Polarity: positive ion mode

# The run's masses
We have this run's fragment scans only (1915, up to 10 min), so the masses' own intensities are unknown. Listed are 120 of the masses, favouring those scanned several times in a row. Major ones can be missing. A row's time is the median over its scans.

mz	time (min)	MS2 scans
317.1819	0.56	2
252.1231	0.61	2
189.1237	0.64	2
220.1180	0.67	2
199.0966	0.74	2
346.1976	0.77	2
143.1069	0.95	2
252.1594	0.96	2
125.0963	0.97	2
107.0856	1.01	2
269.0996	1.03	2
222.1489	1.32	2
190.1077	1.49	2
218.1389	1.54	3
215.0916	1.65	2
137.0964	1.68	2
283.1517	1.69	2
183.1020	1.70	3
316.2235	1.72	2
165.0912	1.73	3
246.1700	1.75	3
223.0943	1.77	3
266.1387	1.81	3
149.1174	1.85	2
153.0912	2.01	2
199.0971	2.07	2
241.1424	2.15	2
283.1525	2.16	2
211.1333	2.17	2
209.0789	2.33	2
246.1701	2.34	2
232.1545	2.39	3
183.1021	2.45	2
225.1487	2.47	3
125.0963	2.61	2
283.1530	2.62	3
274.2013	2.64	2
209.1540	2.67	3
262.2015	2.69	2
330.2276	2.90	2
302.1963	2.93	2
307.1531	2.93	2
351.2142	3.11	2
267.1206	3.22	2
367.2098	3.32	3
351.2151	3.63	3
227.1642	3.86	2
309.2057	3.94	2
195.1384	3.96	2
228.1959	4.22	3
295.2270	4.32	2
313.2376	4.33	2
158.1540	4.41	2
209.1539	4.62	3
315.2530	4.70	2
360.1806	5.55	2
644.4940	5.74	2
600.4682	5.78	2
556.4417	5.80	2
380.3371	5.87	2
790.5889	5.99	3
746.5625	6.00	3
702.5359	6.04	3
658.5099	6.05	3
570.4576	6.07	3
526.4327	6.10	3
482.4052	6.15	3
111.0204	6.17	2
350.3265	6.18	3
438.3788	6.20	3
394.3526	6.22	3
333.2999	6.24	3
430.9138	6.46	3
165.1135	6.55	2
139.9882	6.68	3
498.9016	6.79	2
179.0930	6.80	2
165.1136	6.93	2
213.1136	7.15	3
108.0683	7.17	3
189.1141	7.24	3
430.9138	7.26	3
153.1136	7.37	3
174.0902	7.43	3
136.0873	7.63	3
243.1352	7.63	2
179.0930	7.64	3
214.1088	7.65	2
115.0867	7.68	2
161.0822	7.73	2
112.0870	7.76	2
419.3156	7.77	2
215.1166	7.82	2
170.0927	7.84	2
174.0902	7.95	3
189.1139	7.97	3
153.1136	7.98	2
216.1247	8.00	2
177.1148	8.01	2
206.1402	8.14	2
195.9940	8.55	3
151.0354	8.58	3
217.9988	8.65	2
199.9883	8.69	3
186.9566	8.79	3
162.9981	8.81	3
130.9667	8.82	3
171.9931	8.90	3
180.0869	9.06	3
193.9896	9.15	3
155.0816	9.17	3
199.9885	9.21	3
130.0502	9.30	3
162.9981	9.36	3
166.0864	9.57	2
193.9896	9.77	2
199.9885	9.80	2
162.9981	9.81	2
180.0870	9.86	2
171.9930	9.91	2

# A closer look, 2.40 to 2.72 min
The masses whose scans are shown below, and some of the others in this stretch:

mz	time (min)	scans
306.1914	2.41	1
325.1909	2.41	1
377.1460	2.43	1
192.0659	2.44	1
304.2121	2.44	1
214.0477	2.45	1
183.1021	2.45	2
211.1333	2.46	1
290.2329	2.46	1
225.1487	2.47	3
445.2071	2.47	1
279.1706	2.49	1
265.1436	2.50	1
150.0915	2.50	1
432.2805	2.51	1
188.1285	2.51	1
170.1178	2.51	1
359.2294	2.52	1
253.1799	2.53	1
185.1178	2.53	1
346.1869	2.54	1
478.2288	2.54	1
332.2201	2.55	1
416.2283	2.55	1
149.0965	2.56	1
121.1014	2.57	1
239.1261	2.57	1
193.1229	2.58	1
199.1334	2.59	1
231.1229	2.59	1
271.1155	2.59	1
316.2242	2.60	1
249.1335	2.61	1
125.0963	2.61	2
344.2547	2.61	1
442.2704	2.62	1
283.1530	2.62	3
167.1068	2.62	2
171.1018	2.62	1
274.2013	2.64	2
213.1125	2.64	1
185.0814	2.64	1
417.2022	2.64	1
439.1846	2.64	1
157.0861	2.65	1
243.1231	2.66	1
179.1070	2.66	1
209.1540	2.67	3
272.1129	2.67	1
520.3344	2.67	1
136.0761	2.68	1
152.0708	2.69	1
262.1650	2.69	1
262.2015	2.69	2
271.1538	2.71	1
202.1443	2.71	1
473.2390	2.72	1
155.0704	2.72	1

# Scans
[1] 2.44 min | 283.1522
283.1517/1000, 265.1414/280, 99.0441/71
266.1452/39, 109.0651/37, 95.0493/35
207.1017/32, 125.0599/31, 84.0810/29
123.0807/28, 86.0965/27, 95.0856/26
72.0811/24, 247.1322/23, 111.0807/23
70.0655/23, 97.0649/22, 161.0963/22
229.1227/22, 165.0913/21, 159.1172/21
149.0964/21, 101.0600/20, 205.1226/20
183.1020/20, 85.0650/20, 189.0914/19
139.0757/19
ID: Mass differences fit H2O to 265.1414. Low-mass fragments fit 159.1172 C12H15+, 111.0807 C7H11O+, 101.0600 C5H9O2+, 99.0441 C5H7O2+, 97.0649 C6H9O+, 95.0856 C7H11+, 95.0493 C6H7O+, 86.0965 C5H12N+, 85.0650 C5H9O+, 84.0810 C5H10N+, 72.0811 C4H10N+, 70.0655 C4H8N+. Formula: undetermined. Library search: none.

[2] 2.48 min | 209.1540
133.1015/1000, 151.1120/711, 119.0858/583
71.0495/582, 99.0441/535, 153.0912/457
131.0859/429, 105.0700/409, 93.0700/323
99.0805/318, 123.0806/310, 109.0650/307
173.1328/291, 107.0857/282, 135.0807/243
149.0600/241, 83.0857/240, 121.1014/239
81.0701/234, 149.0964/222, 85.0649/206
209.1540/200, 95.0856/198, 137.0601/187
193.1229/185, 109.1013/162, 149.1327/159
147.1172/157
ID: The ion is C13H21O2+.
Annotated peaks: m/z 71.0495 C4H7O+ loss of C9H14O | m/z 81.0701 C6H9+ loss of C7H12O2 | m/z 83.0857 C6H11+ loss of C7H10O2 | m/z 85.0649 C5H9O+ loss of C8H12O | m/z 93.0700 C7H9+ loss of C6H12O2 | m/z 95.0856 C7H11+ loss of C6H10O2 | m/z 99.0441 C5H7O2+ loss of C8H14 | m/z 99.0805 C6H11O+ loss of C7H10O | m/z 105.0700 C8H9+ loss of C5H12O2 | m/z 107.0857 C8H11+ loss of C5H10O2 | m/z 109.0650 C7H9O+ loss of C6H12O | m/z 109.1013 C8H13+ loss of C5H8O2 | m/z 119.0858 C9H11+ loss of C4H10O2 | m/z 121.1014 C9H13+ loss of C4H8O2 | m/z 123.0806 C8H11O+ loss of C5H10O | m/z 131.0859 C10H11+ | m/z 133.1015 C10H13+ loss of C3H8O2 | m/z 135.0807 C9H11O+ loss of C4H10O | m/z 137.0601 C8H9O2+ loss of C5H12 | m/z 147.1172 C11H15+ loss of C2H6O2 | m/z 149.0964 C10H13O+ loss of C3H8O | m/z 149.1327 C11H17+ loss of C2H4O2 | m/z 151.1120 C10H15O+ loss of C3H6O | m/z 153.0912 C9H13O2+ loss of C4H8 | m/z 173.1328 C13H17+ loss of 2 H2O | m/z 193.1229 C12H17O2+ loss of CH4 | m/z 209.1540 C13H21O2+ (precursor)

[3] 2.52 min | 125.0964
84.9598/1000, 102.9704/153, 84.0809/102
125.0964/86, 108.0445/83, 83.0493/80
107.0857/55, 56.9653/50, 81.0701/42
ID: Low-mass fragments fit 107.0857 C8H11+, 84.0809 C5H10N+, 83.0493 C5H7O+. Formula: undetermined. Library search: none.

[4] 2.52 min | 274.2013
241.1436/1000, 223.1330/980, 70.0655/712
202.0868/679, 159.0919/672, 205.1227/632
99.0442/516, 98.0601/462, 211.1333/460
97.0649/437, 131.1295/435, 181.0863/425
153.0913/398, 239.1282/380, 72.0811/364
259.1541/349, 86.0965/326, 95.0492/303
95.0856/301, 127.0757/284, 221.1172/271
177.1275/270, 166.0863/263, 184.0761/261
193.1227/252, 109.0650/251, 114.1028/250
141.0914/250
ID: The ion is C14H28NO4+. A better scan would help confirm this.
Annotated peaks: m/z 70.0655 C4H8N+ | m/z 72.0811 C4H10N+ | m/z 86.0965 C5H12N+ loss of C9H16O4 | m/z 95.0492 C6H7O+ | m/z 95.0856 C7H11+ loss of C7H17NO4 | m/z 97.0649 C6H9O+ loss of C8H19NO3 | m/z 98.0601 C5H8NO+ loss of C9H20O3 | m/z 99.0442 C5H7O2+ loss of C9H21NO2 | m/z 109.0650 C7H9O+ | m/z 127.0757 C7H11O2+ loss of C7H17NO2 | m/z 141.0914 C8H13O2+ loss of C6H15NO2 | m/z 177.1275 C12H17O+ | m/z 193.1227 C12H17O2+ | m/z 211.1333 C12H19O3+

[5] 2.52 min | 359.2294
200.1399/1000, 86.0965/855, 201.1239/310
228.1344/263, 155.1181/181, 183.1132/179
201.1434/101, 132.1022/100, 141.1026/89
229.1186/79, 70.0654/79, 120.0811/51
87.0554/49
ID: [M+H]+ of C16H30N4O5; a weak lead is Asn-Leu-Ile, CCC(C)C(NC(=O)C(CC(C)C)NC(=O)C(N)CC(N)=O)C(=O)O or something close to it. Class: Polypeptides.
Annotated peaks: m/z 70.0654 C4H8N+ | m/z 86.0965 C5H12N+ | m/z 87.0554 C3H7N2O+ | m/z 120.0811 C8H10N+ | m/z 132.1022 C6H14NO2+ | m/z 141.1026 C7H13N2O+ | m/z 155.1181 C8H15N2O+ | m/z 183.1132 C9H15N2O2+ loss of C7H16N2O3 | m/z 200.1399 C9H18N3O2+ loss of C7H13NO3 | m/z 201.1239 C9H17N2O3+ loss of C7H14N2O2 | m/z 228.1344 C10H18N3O3+ loss of C6H13NO2 | m/z 229.1186 C10H17N2O4+ loss of C6H14N2O

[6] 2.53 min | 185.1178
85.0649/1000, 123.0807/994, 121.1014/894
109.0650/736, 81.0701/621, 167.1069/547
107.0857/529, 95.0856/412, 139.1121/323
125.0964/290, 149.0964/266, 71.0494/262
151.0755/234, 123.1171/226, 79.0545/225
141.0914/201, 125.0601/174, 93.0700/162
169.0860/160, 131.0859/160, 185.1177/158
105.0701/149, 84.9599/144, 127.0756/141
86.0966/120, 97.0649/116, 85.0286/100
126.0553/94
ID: The ion is best explained as C10H17O3+.
Annotated peaks: m/z 71.0494 C4H7O+ loss of C6H10O2 | m/z 79.0545 C6H7+ loss of C4H10O3 | m/z 81.0701 C6H9+ loss of C4H8O3 | m/z 85.0286 C4H5O2+ loss of C6H12O | m/z 85.0649 C5H9O+ loss of C5H8O2 | m/z 93.0700 C7H9+ loss of C3H8O3 | m/z 95.0856 C7H11+ loss of C3H6O3 | m/z 97.0649 C6H9O+ loss of C4H8O2 | m/z 105.0701 C8H9+ | m/z 107.0857 C8H11+ loss of C2H6O3 | m/z 109.0650 C7H9O+ loss of C3H8O2 | m/z 121.1014 C9H13+ loss of CH2O2 + H2O | m/z 123.0807 C8H11O+ loss of C2H6O2 | m/z 123.1171 C9H15+ loss of CH2O3 | m/z 125.0601 C7H9O2+ loss of C3H8O | m/z 125.0964 C8H13O+ loss of C2H4O2 | m/z 127.0756 C7H11O2+ loss of C3H6O | m/z 131.0859 C10H11+ loss of 3 H2O | m/z 139.1121 C9H15O+ loss of CH2O2 | m/z 141.0914 C8H13O2+ loss of C2H4O | m/z 149.0964 C10H13O+ loss of 2 H2O | m/z 151.0755 C9H11O2+ | m/z 167.1069 C10H15O2+ loss of H2O | m/z 169.0860 C9H13O3+ loss of CH4 | m/z 185.1177 C10H17O3+ (precursor)

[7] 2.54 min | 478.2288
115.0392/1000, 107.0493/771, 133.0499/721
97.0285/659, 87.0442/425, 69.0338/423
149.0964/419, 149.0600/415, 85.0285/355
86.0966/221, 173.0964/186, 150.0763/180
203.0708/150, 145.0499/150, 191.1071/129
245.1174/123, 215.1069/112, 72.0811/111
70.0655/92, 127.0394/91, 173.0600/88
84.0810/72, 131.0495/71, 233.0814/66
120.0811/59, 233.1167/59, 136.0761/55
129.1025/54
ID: The ion is C21H36NO11+. Class: Fatty Acyls.
Annotated peaks: m/z 69.0338 C4H5O+ | m/z 85.0285 C4H5O2+ | m/z 87.0442 C4H7O2+ | m/z 97.0285 C5H5O2+ | m/z 107.0493 C7H7O+ | m/z 115.0392 C5H7O3+ | m/z 127.0394 C6H7O3+ | m/z 131.0495 C9H7O+ | m/z 133.0499 C5H9O4+ | m/z 145.0499 C6H9O4+ | m/z 149.0600 C9H9O2+ | m/z 149.0964 C10H13O+ | m/z 150.0763 C5H12NO4+ | m/z 173.0600 C11H9O2+ | m/z 173.0964 C12H13O+ | m/z 191.1071 C12H15O2+ | m/z 203.0708 C12H11O3+ | m/z 215.1069 C14H15O2+ | m/z 233.0814 C13H13O4+ | m/z 233.1167 C14H17O3+ | m/z 245.1174 C15H17O3+

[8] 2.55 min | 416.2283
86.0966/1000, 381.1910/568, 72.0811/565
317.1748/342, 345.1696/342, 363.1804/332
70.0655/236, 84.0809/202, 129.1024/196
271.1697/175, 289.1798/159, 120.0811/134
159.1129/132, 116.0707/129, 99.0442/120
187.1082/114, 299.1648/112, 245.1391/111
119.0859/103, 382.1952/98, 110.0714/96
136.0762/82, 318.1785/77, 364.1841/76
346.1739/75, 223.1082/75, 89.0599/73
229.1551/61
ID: The ion is C20H34NO8+. A better scan would help confirm this.
Annotated peaks: m/z 89.0599 C4H9O2+ | m/z 99.0442 C5H7O2+ | m/z 119.0859 C9H11+ | m/z 245.1391 C12H21O5+ loss of C8H13NO3 | m/z 271.1697 C18H23O2+ | m/z 289.1798 C18H25O3+ | m/z 299.1648 C19H23O3+ | m/z 317.1748 C19H25O4+ | m/z 345.1696 C20H25O5+ | m/z 363.1804 C20H27O6+ loss of 2 H2O + NH3 | m/z 381.1910 C20H29O7+ loss of H2O + NH3

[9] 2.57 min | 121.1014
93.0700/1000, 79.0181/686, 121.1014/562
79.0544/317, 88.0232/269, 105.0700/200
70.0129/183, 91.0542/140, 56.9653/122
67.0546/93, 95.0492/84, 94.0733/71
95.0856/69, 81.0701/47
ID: The ion is C9H13+. May be an in-source fragment.
Annotated peaks: m/z 67.0546 C5H7+ loss of C4H6 | m/z 79.0544 C6H7+ loss of C3H6 | m/z 81.0701 C6H9+ loss of C3H4 | m/z 91.0542 C7H7+ loss of C2H6 | m/z 93.0700 C7H9+ loss of C2H4 | m/z 95.0856 C7H11+ loss of C2H2 | m/z 105.0700 C8H9+ loss of CH4 | m/z 121.1014 C9H13+ (precursor)

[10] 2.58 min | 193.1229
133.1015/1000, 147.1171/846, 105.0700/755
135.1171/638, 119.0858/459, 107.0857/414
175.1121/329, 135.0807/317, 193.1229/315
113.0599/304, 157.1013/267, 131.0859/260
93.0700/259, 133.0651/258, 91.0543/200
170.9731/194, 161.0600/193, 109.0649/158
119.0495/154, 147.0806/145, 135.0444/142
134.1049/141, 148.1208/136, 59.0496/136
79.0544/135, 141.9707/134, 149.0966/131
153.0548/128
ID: The ion is C12H17O2+.
Annotated peaks: m/z 59.0496 C3H7O+ loss of C9H10O | m/z 79.0544 C6H7+ loss of C6H10O2 | m/z 91.0543 C7H7+ loss of C5H10O2 | m/z 93.0700 C7H9+ loss of C5H8O2 | m/z 105.0700 C8H9+ loss of C4H8O2 | m/z 107.0857 C8H11+ loss of C4H6O2 | m/z 109.0649 C7H9O+ loss of C5H8O | m/z 113.0599 C6H9O2+ loss of C6H8 | m/z 119.0495 C8H7O+ loss of C4H10O | m/z 119.0858 C9H11+ loss of C3H6O2 | m/z 131.0859 C10H11+ loss of C2H6O2 | m/z 133.0651 C9H9O+ loss of C3H8O | m/z 133.1015 C10H13+ loss of C2H4O2 | m/z 135.0444 C8H7O2+ loss of C4H10 | m/z 135.0807 C9H11O+ loss of C3H6O | m/z 135.1171 C10H15+ loss of C2H2O2 | m/z 147.0806 C10H11O+ loss of C2H6O | m/z 147.1171 C11H15+ loss of CH2O2 | m/z 149.0966 C10H13O+ loss of C2H4O | m/z 157.1013 C12H13+ loss of 2 H2O | m/z 175.1121 C12H15O+ loss of H2O | m/z 193.1229 C12H17O2+ (precursor)

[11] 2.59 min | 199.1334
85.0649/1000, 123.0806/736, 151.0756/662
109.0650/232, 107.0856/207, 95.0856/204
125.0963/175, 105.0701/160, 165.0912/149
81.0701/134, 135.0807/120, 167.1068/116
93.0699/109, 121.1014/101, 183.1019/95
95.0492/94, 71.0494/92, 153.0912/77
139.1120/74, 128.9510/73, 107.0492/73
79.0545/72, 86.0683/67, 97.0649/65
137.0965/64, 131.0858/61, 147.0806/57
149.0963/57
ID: C11H19O3+; most likely C11H18O3 as [M+H]+. No structure assigned.
Annotated peaks: m/z 71.0494 C4H7O+ loss of C7H12O2 | m/z 79.0545 C6H7+ loss of C5H12O3 | m/z 81.0701 C6H9+ loss of C5H10O3 | m/z 85.0649 C5H9O+ loss of C6H10O2 | m/z 93.0699 C7H9+ loss of C4H10O3 | m/z 95.0492 C6H7O+ loss of C5H12O2 | m/z 95.0856 C7H11+ loss of C4H8O3 | m/z 97.0649 C6H9O+ loss of C5H10O2 | m/z 105.0701 C8H9+ | m/z 107.0492 C7H7O+ | m/z 107.0856 C8H11+ loss of C3H8O3 | m/z 109.0650 C7H9O+ loss of C4H10O2 | m/z 121.1014 C9H13+ loss of C2H6O3 | m/z 123.0806 C8H11O+ loss of C3H8O2 | m/z 125.0963 C8H13O+ loss of C3H6O2 | m/z 131.0858 C10H11+ | m/z 135.0807 C9H11O+ | m/z 137.0965 C9H13O+ loss of C2H6O2 | m/z 139.1120 C9H15O+ loss of C2H4O2 | m/z 147.0806 C10H11O+ | m/z 149.0963 C10H13O+ | m/z 151.0756 C9H11O2+ | m/z 153.0912 C9H13O2+ loss of C2H6O | m/z 165.0912 C10H13O2+ | m/z 167.1068 C10H15O2+ loss of CH4O | m/z 183.1019 C10H15O3+ loss of CH4

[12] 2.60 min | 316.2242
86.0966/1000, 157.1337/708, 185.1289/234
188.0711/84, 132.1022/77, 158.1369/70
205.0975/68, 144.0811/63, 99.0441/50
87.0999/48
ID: C15H30N3O4+; most likely C15H29N3O4 as [M+H]+. No structure assigned.
Annotated peaks: m/z 86.0966 C5H12N+ | m/z 99.0441 C5H7O2+ | m/z 132.1022 C6H14NO2+ loss of C9H16N2O2 | m/z 144.0811 C10H10N+ | m/z 157.1337 C8H17N2O+ loss of C7H13NO3 | m/z 185.1289 C9H17N2O2+ loss of C6H13NO2
Possible structures for C15H29N3O4 [M+H]+ (probability): Ala-Ile-Ile, CCC(C)C(NC(=O)C(NC(=O)C(C)N)C(C)CC)C(=O)O, p=8% | Ala-Ile-Leu, CCC(C)C(NC(=O)C(C)N)C(=O)NC(CC(C)C)C(=O)O, p=6% | Ala-Leu-Ile, CCC(C)C(NC(=O)C(CC(C)C)NC(=O)C(C)N)C(=O)O, p=5% | Ala-Leu-Leu, CC(C)CC(NC(=O)C(CC(C)C)NC(=O)C(C)N)C(=O)O, p=3% | none of these, p=78%

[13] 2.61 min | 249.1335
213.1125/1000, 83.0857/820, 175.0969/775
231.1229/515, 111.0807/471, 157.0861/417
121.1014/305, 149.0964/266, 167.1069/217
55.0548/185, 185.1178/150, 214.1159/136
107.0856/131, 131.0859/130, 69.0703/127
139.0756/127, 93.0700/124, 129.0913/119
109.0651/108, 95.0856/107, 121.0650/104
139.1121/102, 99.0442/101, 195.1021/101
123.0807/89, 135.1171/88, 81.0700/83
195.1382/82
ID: A weak lead: MG 8:1;O2, C11H20O6, [M+H]+.
Annotated peaks: m/z 55.0548 C4H7+ loss of C7H14O6 | m/z 69.0703 C5H9+ loss of C6H12O6 | m/z 81.0700 C6H9+ loss of C5H12O6 | m/z 83.0857 C6H11+ loss of C5H10O6 | m/z 93.0700 C7H9+ | m/z 95.0856 C7H11+ loss of C4H10O6 | m/z 99.0442 C5H7O2+ loss of C6H14O4 | m/z 107.0856 C8H11+ | m/z 109.0651 C7H9O+ | m/z 111.0807 C7H11O+ loss of C4H10O5 | m/z 121.0650 C8H9O+ | m/z 121.1014 C9H13+ | m/z 123.0807 C8H11O+ | m/z 129.0913 C7H13O2+ loss of C4H8O4 | m/z 131.0859 C10H11+ | m/z 135.1171 C10H15+ | m/z 139.0756 C8H11O2+ | m/z 139.1121 C9H15O+ loss of C2H6O5 | m/z 149.0964 C10H13O+ | m/z 157.0861 C8H13O3+ loss of C3H8O3 | m/z 167.1069 C10H15O2+ | m/z 175.0969 C8H15O4+ loss of C3H6O2 | m/z 185.1178 C10H17O3+ loss of CH2O2 + H2O | m/z 195.1021 C11H15O3+ loss of 3 H2O | m/z 213.1125 C11H17O4+ loss of 2 H2O | m/z 231.1229 C11H19O5+ loss of H2O

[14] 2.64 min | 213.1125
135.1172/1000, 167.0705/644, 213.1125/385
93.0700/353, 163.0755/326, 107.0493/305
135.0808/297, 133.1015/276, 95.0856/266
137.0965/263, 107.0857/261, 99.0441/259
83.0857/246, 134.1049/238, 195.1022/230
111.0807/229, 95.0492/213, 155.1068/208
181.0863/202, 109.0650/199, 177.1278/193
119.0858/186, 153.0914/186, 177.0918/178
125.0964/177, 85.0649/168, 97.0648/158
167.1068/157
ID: Comes out with scan 13, and the two masses fit one molecule, C11H20O6, as [M+H]+ there and [M+H-2H2O]+ here. So this ion is probably C11H17O4+.
Annotated peaks: m/z 83.0857 C6H11+ loss of C5H6O4 | m/z 85.0649 C5H9O+ loss of C6H8O3 | m/z 93.0700 C7H9+ loss of C4H8O4 | m/z 95.0492 C6H7O+ loss of C5H10O3 | m/z 95.0856 C7H11+ loss of C4H6O4 | m/z 97.0648 C6H9O+ loss of C5H8O3 | m/z 99.0441 C5H7O2+ loss of C6H10O2 | m/z 107.0493 C7H7O+ loss of C4H10O3 | m/z 107.0857 C8H11+ loss of C3H6O4 | m/z 109.0650 C7H9O+ loss of C4H8O3 | m/z 111.0807 C7H11O+ loss of C4H6O3 | m/z 119.0858 C9H11+ loss of C2H6O4 | m/z 125.0964 C8H13O+ loss of C3H4O3 | m/z 133.1015 C10H13+ loss of CH4O4 | m/z 135.0808 C9H11O+ loss of C2H6O3 | m/z 135.1172 C10H15+ loss of CH2O4 | m/z 137.0965 C9H13O+ loss of C2H4O3 | m/z 153.0914 C9H13O2+ loss of C2H4O2 | m/z 155.1068 C9H15O2+ loss of C2H2O2 | m/z 163.0755 C10H11O2+ | m/z 167.0705 C9H11O3+ loss of C2H6O | m/z 167.1068 C10H15O2+ loss of CH2O2 | m/z 177.0918 C11H13O2+ loss of 2 H2O | m/z 181.0863 C10H13O3+ loss of CH4O | m/z 195.1022 C11H15O3+ loss of H2O | m/z 213.1125 C11H17O4+ (precursor)

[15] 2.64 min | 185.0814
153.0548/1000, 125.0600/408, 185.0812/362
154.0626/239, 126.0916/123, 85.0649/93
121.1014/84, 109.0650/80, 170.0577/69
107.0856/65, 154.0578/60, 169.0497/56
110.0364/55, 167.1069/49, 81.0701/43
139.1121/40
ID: C9H13O4+; most likely C9H12O4 as [M+H]+. No structure assigned.
Annotated peaks: m/z 81.0701 C6H9+ loss of C3H4O4 | m/z 85.0649 C5H9O+ loss of C4H4O3 | m/z 107.0856 C8H11+ loss of CH2O4 | m/z 109.0650 C7H9O+ loss of C2H4O3 | m/z 125.0600 C7H9O2+ loss of C2H4O2 | m/z 153.0548 C8H9O3+ loss of CH4O | m/z 154.0626 C8H10O3+• | m/z 169.0497 C8H9O4+ loss of CH4 | m/z 185.0812 C9H13O4+ (precursor)
Possible structures for C9H12O4 [M+H]+ (probability): 2,4,5-trimethoxyphenol, COc1cc(OC)c(OC)cc1O, p=20% | 3,4,5-Trimethoxyphenol, COc1cc(O)cc(OC)c1OC, p=8% | none of these, p=72%

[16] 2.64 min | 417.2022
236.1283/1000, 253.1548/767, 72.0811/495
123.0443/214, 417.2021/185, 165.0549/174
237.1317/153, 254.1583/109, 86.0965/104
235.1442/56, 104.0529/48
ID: C22H29N2O6+; most likely C22H28N2O6 as [M+H]+. No structure assigned. Class: Phenols.
Annotated peaks: m/z 72.0811 C4H10N+ | m/z 86.0965 C5H12N+ | m/z 123.0443 C7H7O2+ | m/z 165.0549 C9H9O3+ | m/z 235.1442 C13H19N2O2+ loss of C9H10O4 | m/z 236.1283 C13H18NO3+ loss of C9H11NO3 | m/z 253.1548 C13H21N2O3+ loss of C9H8O3 | m/z 417.2021 C22H29N2O6+ (precursor)
Possible structures for C22H28N2O6 [M+H]+ (probability): O=C(CCc1ccc(O)c(O)c1)NCCCCNC(=O)CCc1ccc(O)c(O)c1 (in silico), p=20% | O=C(CCc1ccc(O)cc1O)NCCCCNC(=O)CCc1ccc(O)cc1O, p=4% | none of these, p=76%

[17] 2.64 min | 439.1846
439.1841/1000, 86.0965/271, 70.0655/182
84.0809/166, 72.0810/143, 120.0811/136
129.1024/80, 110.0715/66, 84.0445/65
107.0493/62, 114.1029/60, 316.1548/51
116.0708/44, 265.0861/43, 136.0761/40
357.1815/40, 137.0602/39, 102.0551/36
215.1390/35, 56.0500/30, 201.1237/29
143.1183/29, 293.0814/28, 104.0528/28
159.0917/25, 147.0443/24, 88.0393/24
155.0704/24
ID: Comes out with scan 16, and the two masses fit one molecule, C22H28N2O6, as [M+H]+ there and [M+Na]+ here. The ion is then C22H28N2NaO6+.
Annotated peaks: m/z 56.0500 C3H6N+ | m/z 70.0655 C4H8N+ | m/z 72.0810 C4H10N+ | m/z 84.0445 C4H6NO+ | m/z 84.0809 C5H10N+ | m/z 86.0965 C5H12N+ | m/z 88.0393 C3H6NO2+ | m/z 102.0551 C4H8NO2+ | m/z 107.0493 C7H7O+ | m/z 116.0708 C5H10NO2+ | m/z 120.0811 C8H10N+ | m/z 129.1024 C6H13N2O+ | m/z 136.0761 C8H10NO+ | m/z 137.0602 C8H9O2+ | m/z 143.1183 C7H15N2O+ | m/z 147.0443 C9H7O2+ | m/z 155.0704 C8H11O3+ | m/z 159.0917 C10H11N2+ | m/z 201.1237 C9H17N2O3+ | m/z 215.1390 C10H19N2O3+ | m/z 265.0861 C17H13O3+ | m/z 316.1548 C18H22NO4+ loss of C4H6NNaO2 | m/z 357.1815 C20H25N2O4+ loss of C2H3NaO2 | m/z 439.1841 C22H28N2NaO6+ (precursor)

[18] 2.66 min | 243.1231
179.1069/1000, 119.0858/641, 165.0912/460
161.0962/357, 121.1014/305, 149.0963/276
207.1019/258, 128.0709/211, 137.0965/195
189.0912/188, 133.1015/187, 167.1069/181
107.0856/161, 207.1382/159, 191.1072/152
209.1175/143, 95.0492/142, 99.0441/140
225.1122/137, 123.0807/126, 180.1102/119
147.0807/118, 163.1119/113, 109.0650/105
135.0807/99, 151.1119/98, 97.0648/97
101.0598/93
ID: C12H19O5+; most likely C12H18O5 as [M+H]+. No structure assigned.
Annotated peaks: m/z 95.0492 C6H7O+ loss of C6H12O4 | m/z 97.0648 C6H9O+ loss of C6H10O4 | m/z 99.0441 C5H7O2+ loss of C7H12O3 | m/z 101.0598 C5H9O2+ loss of C7H10O3 | m/z 107.0856 C8H11+ loss of C4H8O5 | m/z 109.0650 C7H9O+ loss of C5H10O4 | m/z 119.0858 C9H11+ loss of C3H8O5 | m/z 121.1014 C9H13+ loss of C3H6O5 | m/z 123.0807 C8H11O+ loss of C4H8O4 | m/z 133.1015 C10H13+ loss of C2H6O5 | m/z 135.0807 C9H11O+ loss of C3H8O4 | m/z 137.0965 C9H13O+ loss of C3H6O4 | m/z 147.0807 C10H11O+ | m/z 149.0963 C10H13O+ loss of C2H6O4 | m/z 151.1119 C10H15O+ loss of C2H4O4 | m/z 161.0962 C11H13O+ | m/z 163.1119 C11H15O+ loss of CH4O4 | m/z 165.0912 C10H13O2+ loss of C2H6O3 | m/z 167.1069 C10H15O2+ loss of C2H4O3 | m/z 179.1069 C11H15O2+ loss of CH2O2 + H2O | m/z 189.0912 C12H13O2+ loss of 3 H2O | m/z 207.1019 C12H15O3+ loss of 2 H2O | m/z 225.1122 C12H17O4+ loss of H2O

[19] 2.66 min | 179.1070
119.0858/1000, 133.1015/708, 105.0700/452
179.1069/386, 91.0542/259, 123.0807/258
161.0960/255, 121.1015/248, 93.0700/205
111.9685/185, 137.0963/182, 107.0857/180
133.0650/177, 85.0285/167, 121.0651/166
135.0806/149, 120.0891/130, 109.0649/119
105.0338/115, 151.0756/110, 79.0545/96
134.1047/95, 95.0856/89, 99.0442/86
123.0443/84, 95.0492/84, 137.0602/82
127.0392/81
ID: The ion is C11H15O2+.
Annotated peaks: m/z 79.0545 C6H7+ loss of C5H8O2 | m/z 85.0285 C4H5O2+ loss of C7H10 | m/z 91.0542 C7H7+ loss of C4H8O2 | m/z 93.0700 C7H9+ loss of C4H6O2 | m/z 95.0492 C6H7O+ loss of C5H8O | m/z 95.0856 C7H11+ loss of C4H4O2 | m/z 99.0442 C5H7O2+ loss of C6H8 | m/z 105.0338 C7H5O+ loss of C4H10O | m/z 105.0700 C8H9+ loss of C3H6O2 | m/z 107.0857 C8H11+ loss of C3H4O2 | m/z 109.0649 C7H9O+ loss of C4H6O | m/z 119.0858 C9H11+ loss of C2H4O2 | m/z 121.0651 C8H9O+ loss of C3H6O | m/z 121.1015 C9H13+ loss of C2H2O2 | m/z 123.0443 C7H7O2+ loss of C4H8 | m/z 123.0807 C8H11O+ loss of C3H4O | m/z 133.0650 C9H9O+ loss of C2H6O | m/z 133.1015 C10H13+ loss of CH2O2 | m/z 135.0806 C9H11O+ loss of C2H4O | m/z 137.0602 C8H9O2+ loss of C3H6 | m/z 137.0963 C9H13O+ loss of C2H2O | m/z 151.0756 C9H11O2+ loss of C2H4 | m/z 161.0960 C11H13O+ loss of H2O | m/z 179.1069 C11H15O2+ (precursor)

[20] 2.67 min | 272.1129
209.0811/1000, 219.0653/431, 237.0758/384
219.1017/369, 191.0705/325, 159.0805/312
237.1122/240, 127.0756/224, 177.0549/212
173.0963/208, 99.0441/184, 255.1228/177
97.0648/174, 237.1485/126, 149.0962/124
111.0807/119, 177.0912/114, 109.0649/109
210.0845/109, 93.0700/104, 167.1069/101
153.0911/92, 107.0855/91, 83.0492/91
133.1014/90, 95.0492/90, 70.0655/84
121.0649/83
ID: C12H18NO6+; most likely C12H14O6 as [M+NH4]+. No structure assigned.
Annotated peaks: m/z 83.0492 C5H7O+ loss of C7H11NO5 | m/z 93.0700 C7H9+ loss of C5H9NO6 | m/z 95.0492 C6H7O+ loss of C6H11NO5 | m/z 97.0648 C6H9O+ loss of C6H9NO5 | m/z 99.0441 C5H7O2+ loss of C7H11NO4 | m/z 107.0855 C8H11+ loss of C4H7NO6 | m/z 109.0649 C7H9O+ loss of C5H9NO5 | m/z 111.0807 C7H11O+ loss of C5H7NO5 | m/z 121.0649 C8H9O+ loss of C4H9NO5 | m/z 127.0756 C7H11O2+ loss of C5H7NO4 | m/z 133.1014 C10H13+ loss of C2H5NO6 | m/z 149.0962 C10H13O+ loss of C2H5NO5 | m/z 153.0911 C9H13O2+ loss of C3H5NO4 | m/z 159.0805 C11H11O+ | m/z 167.1069 C10H15O2+ loss of C2H3NO4 | m/z 177.0549 C10H9O3+ | m/z 177.0912 C11H13O2+ loss of CH5NO4 | m/z 191.0705 C11H11O3+ | m/z 209.0811 C11H13O4+ loss of CH5NO2 | m/z 219.0653 C12H11O4+ loss of 2 H2O + NH3 | m/z 237.0758 C12H13O5+ loss of H2O + NH3

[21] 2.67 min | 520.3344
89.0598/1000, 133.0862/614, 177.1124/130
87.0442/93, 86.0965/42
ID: C22H46O12, seen as [M+NH4]+. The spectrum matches undecaethylene glycol, OCCOCCOCCOCCOCCOCCOCCOCCOCCOCCOCCO (MSI level 2). Class: Organooxygen compounds.
Annotated peaks: m/z 87.0442 C4H7O2+ | m/z 89.0598 C4H9O2+ (piece *CCOCCO) | m/z 133.0862 C6H13O3+ (piece *CCOCCOCCO) | m/z 177.1124 C8H17O4+ (piece *CCOCCOCCOCCO)

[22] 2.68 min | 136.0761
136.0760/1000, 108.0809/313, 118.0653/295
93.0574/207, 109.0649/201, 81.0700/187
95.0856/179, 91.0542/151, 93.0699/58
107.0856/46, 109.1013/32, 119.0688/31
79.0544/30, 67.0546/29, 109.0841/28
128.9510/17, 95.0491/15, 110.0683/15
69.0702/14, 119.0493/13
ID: The ion is C8H10NO+.
Annotated peaks: m/z 67.0546 C5H7+ loss of C3H3NO | m/z 69.0702 C5H9+ loss of C3HNO | m/z 79.0544 C6H7+ loss of C2H3NO | m/z 81.0700 C6H9+ loss of C2HNO | m/z 91.0542 C7H7+ loss of CH3NO | m/z 93.0574 C6H7N+• | m/z 93.0699 C7H9+ loss of HNCO | m/z 95.0491 C6H7O+ loss of C2H3N | m/z 108.0809 C7H10N+ loss of CO | m/z 109.0649 C7H9O+ loss of HCN | m/z 118.0653 C8H8N+ loss of H2O | m/z 119.0493 C8H7O+ loss of NH3 | m/z 136.0760 C8H10NO+ (precursor)

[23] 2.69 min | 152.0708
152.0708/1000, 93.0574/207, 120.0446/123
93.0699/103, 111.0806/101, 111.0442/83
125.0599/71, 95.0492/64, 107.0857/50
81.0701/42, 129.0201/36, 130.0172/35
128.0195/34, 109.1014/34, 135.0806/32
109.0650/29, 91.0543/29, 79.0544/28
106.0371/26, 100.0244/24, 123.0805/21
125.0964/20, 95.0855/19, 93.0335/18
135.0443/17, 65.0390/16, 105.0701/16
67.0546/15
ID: The ion is C8H10NO2+.
Annotated peaks: m/z 65.0390 C5H5+ loss of C3H5NO2 | m/z 67.0546 C5H7+ loss of C3H3NO2 | m/z 79.0544 C6H7+ loss of C2H3NO2 | m/z 81.0701 C6H9+ loss of C2HNO2 | m/z 91.0543 C7H7+ loss of CH3NO2 | m/z 93.0335 C6H5O+ loss of C2H5NO | m/z 93.0574 C6H7N+• | m/z 93.0699 C7H9+ loss of CHNO2 | m/z 95.0492 C6H7O+ loss of C2H3NO | m/z 109.0650 C7H9O+ loss of HNCO | m/z 111.0442 C6H7O2+ loss of C2H3N | m/z 120.0446 C7H6NO+ loss of CH4O | m/z 125.0599 C7H9O2+ loss of HCN | m/z 135.0443 C8H7O2+ loss of NH3 | m/z 152.0708 C8H10NO2+ (precursor)

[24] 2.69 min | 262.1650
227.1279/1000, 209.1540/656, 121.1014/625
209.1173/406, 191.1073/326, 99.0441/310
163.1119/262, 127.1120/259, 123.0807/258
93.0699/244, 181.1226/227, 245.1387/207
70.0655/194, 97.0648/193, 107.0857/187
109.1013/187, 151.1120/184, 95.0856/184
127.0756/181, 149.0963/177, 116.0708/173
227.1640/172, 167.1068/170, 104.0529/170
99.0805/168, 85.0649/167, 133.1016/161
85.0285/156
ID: C12H24NO5+; most likely C12H20O5 as [M+NH4]+. No structure assigned.
Annotated peaks: m/z 85.0285 C4H5O2+ loss of C8H19NO3 | m/z 85.0649 C5H9O+ loss of C7H15NO4 | m/z 93.0699 C7H9+ | m/z 95.0856 C7H11+ loss of C5H13NO5 | m/z 97.0648 C6H9O+ loss of C6H15NO4 | m/z 99.0441 C5H7O2+ loss of C7H17NO3 | m/z 99.0805 C6H11O+ loss of C6H13NO4 | m/z 107.0857 C8H11+ | m/z 109.1013 C8H13+ loss of C4H11NO5 | m/z 121.1014 C9H13+ | m/z 123.0807 C8H11O+ | m/z 127.0756 C7H11O2+ loss of C5H13NO3 | m/z 127.1120 C8H15O+ loss of C4H9NO4 | m/z 133.1016 C10H13+ | m/z 149.0963 C10H13O+ | m/z 151.1120 C10H15O+ | m/z 163.1119 C11H15O+ | m/z 167.1068 C10H15O2+ | m/z 181.1226 C11H17O2+ | m/z 191.1073 C12H15O2+ | m/z 209.1173 C12H17O3+ loss of 2 H2O + NH3 | m/z 227.1279 C12H19O4+ loss of H2O + NH3 | m/z 245.1387 C12H21O5+ loss of NH3

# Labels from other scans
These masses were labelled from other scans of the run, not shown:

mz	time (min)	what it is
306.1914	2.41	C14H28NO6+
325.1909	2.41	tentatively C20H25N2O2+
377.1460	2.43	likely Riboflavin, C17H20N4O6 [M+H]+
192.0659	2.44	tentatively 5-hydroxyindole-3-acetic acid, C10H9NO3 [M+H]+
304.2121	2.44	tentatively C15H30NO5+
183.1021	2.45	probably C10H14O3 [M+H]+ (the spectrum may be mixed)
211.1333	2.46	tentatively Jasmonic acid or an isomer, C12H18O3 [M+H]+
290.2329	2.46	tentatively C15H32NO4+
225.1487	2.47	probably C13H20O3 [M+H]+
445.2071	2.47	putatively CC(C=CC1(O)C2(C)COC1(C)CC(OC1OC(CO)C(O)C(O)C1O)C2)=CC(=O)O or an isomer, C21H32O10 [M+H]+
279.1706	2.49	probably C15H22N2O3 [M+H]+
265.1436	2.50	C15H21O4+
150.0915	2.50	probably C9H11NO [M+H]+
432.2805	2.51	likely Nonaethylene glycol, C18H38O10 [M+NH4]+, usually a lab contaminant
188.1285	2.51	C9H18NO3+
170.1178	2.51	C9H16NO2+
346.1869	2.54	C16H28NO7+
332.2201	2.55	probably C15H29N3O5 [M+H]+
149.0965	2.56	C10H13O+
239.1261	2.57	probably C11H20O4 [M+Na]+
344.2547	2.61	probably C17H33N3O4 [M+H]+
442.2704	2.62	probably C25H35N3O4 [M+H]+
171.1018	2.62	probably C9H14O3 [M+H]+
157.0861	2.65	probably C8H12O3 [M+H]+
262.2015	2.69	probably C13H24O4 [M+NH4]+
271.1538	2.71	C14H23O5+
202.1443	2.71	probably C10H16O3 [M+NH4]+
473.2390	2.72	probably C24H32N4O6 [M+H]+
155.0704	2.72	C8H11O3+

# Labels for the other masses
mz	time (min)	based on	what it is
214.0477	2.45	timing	probably [M+Na]+ of the molecule that gives 192.0659 (tentatively 5-hydroxyindole-3-acetic acid)
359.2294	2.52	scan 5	tentatively Asn-Leu-Ile or an isomer, C16H30N4O5 [M+H]+
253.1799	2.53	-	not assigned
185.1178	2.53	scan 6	C10H17O3+
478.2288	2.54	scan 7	C21H36NO11+
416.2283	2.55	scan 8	probably C20H34NO8+
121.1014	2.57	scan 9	C9H13+
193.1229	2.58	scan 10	C12H17O2+
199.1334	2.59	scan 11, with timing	probably [M+H-H2O]+ of the molecule that gives 239.1261 (C11H20O4)
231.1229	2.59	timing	probably [M+H-H2O]+ of the molecule that gives 249.1335 (tentatively MG 8:1;O2)
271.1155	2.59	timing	probably [M+Na]+ of the molecule that gives 249.1335 (tentatively MG 8:1;O2)
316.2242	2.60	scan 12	probably C15H29N3O4 [M+H]+
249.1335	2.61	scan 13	tentatively MG 8:1;O2, C11H20O6 [M+H]+
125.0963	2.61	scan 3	not assigned
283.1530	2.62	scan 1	not assigned
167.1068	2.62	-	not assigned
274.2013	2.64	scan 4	probably C14H28NO4+
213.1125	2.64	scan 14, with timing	probably [M+H-2H2O]+ of the molecule that gives 249.1335 (tentatively MG 8:1;O2)
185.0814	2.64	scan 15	probably C9H12O4 [M+H]+
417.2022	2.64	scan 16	probably C22H28N2O6 [M+H]+
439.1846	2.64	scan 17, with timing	probably [M+Na]+ of the molecule that gives 417.2022 (C22H28N2O6)
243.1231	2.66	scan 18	probably C12H18O5 [M+H]+
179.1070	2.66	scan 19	C11H15O2+
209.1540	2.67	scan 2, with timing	probably [M+H-2H2O]+ of the molecule that gives 262.2015 (C13H24O4)
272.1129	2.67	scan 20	probably C12H14O6 [M+NH4]+
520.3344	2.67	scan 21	putatively undecaethylene glycol, C22H46O12 [M+NH4]+, usually a lab contaminant
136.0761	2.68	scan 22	C8H10NO+
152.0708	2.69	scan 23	C8H10NO2+
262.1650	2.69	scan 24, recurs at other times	probably C12H20O5 [M+NH4]+ (perhaps background, or a peak's tail)

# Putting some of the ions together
- At 2.44 min, 2 masses probably come from one molecule, tentatively 5-hydroxyindole-3-acetic acid (C10H9NO3): 192.0659 [M+H]+ and 214.0477 [M+Na]+.
- At 2.57 min, 2 masses probably come from one molecule, C11H20O4: 239.1261 [M+Na]+ and 199.1334 [M+H-H2O]+.
- At 2.61 min, 4 masses probably come from one molecule, tentatively MG 8:1;O2 (C11H20O6): 249.1335 [M+H]+, 271.1155 [M+Na]+, 231.1229 [M+H-H2O]+ and 213.1125 [M+H-2H2O]+.
- At 2.64 min, 2 masses probably come from one molecule, C22H28N2O6: 417.2022 [M+H]+ and 439.1846 [M+Na]+.
- At 2.69 min, 2 masses probably come from one molecule, C13H24O4: 262.2015 [M+NH4]+ and 209.1540 [M+H-2H2O]+.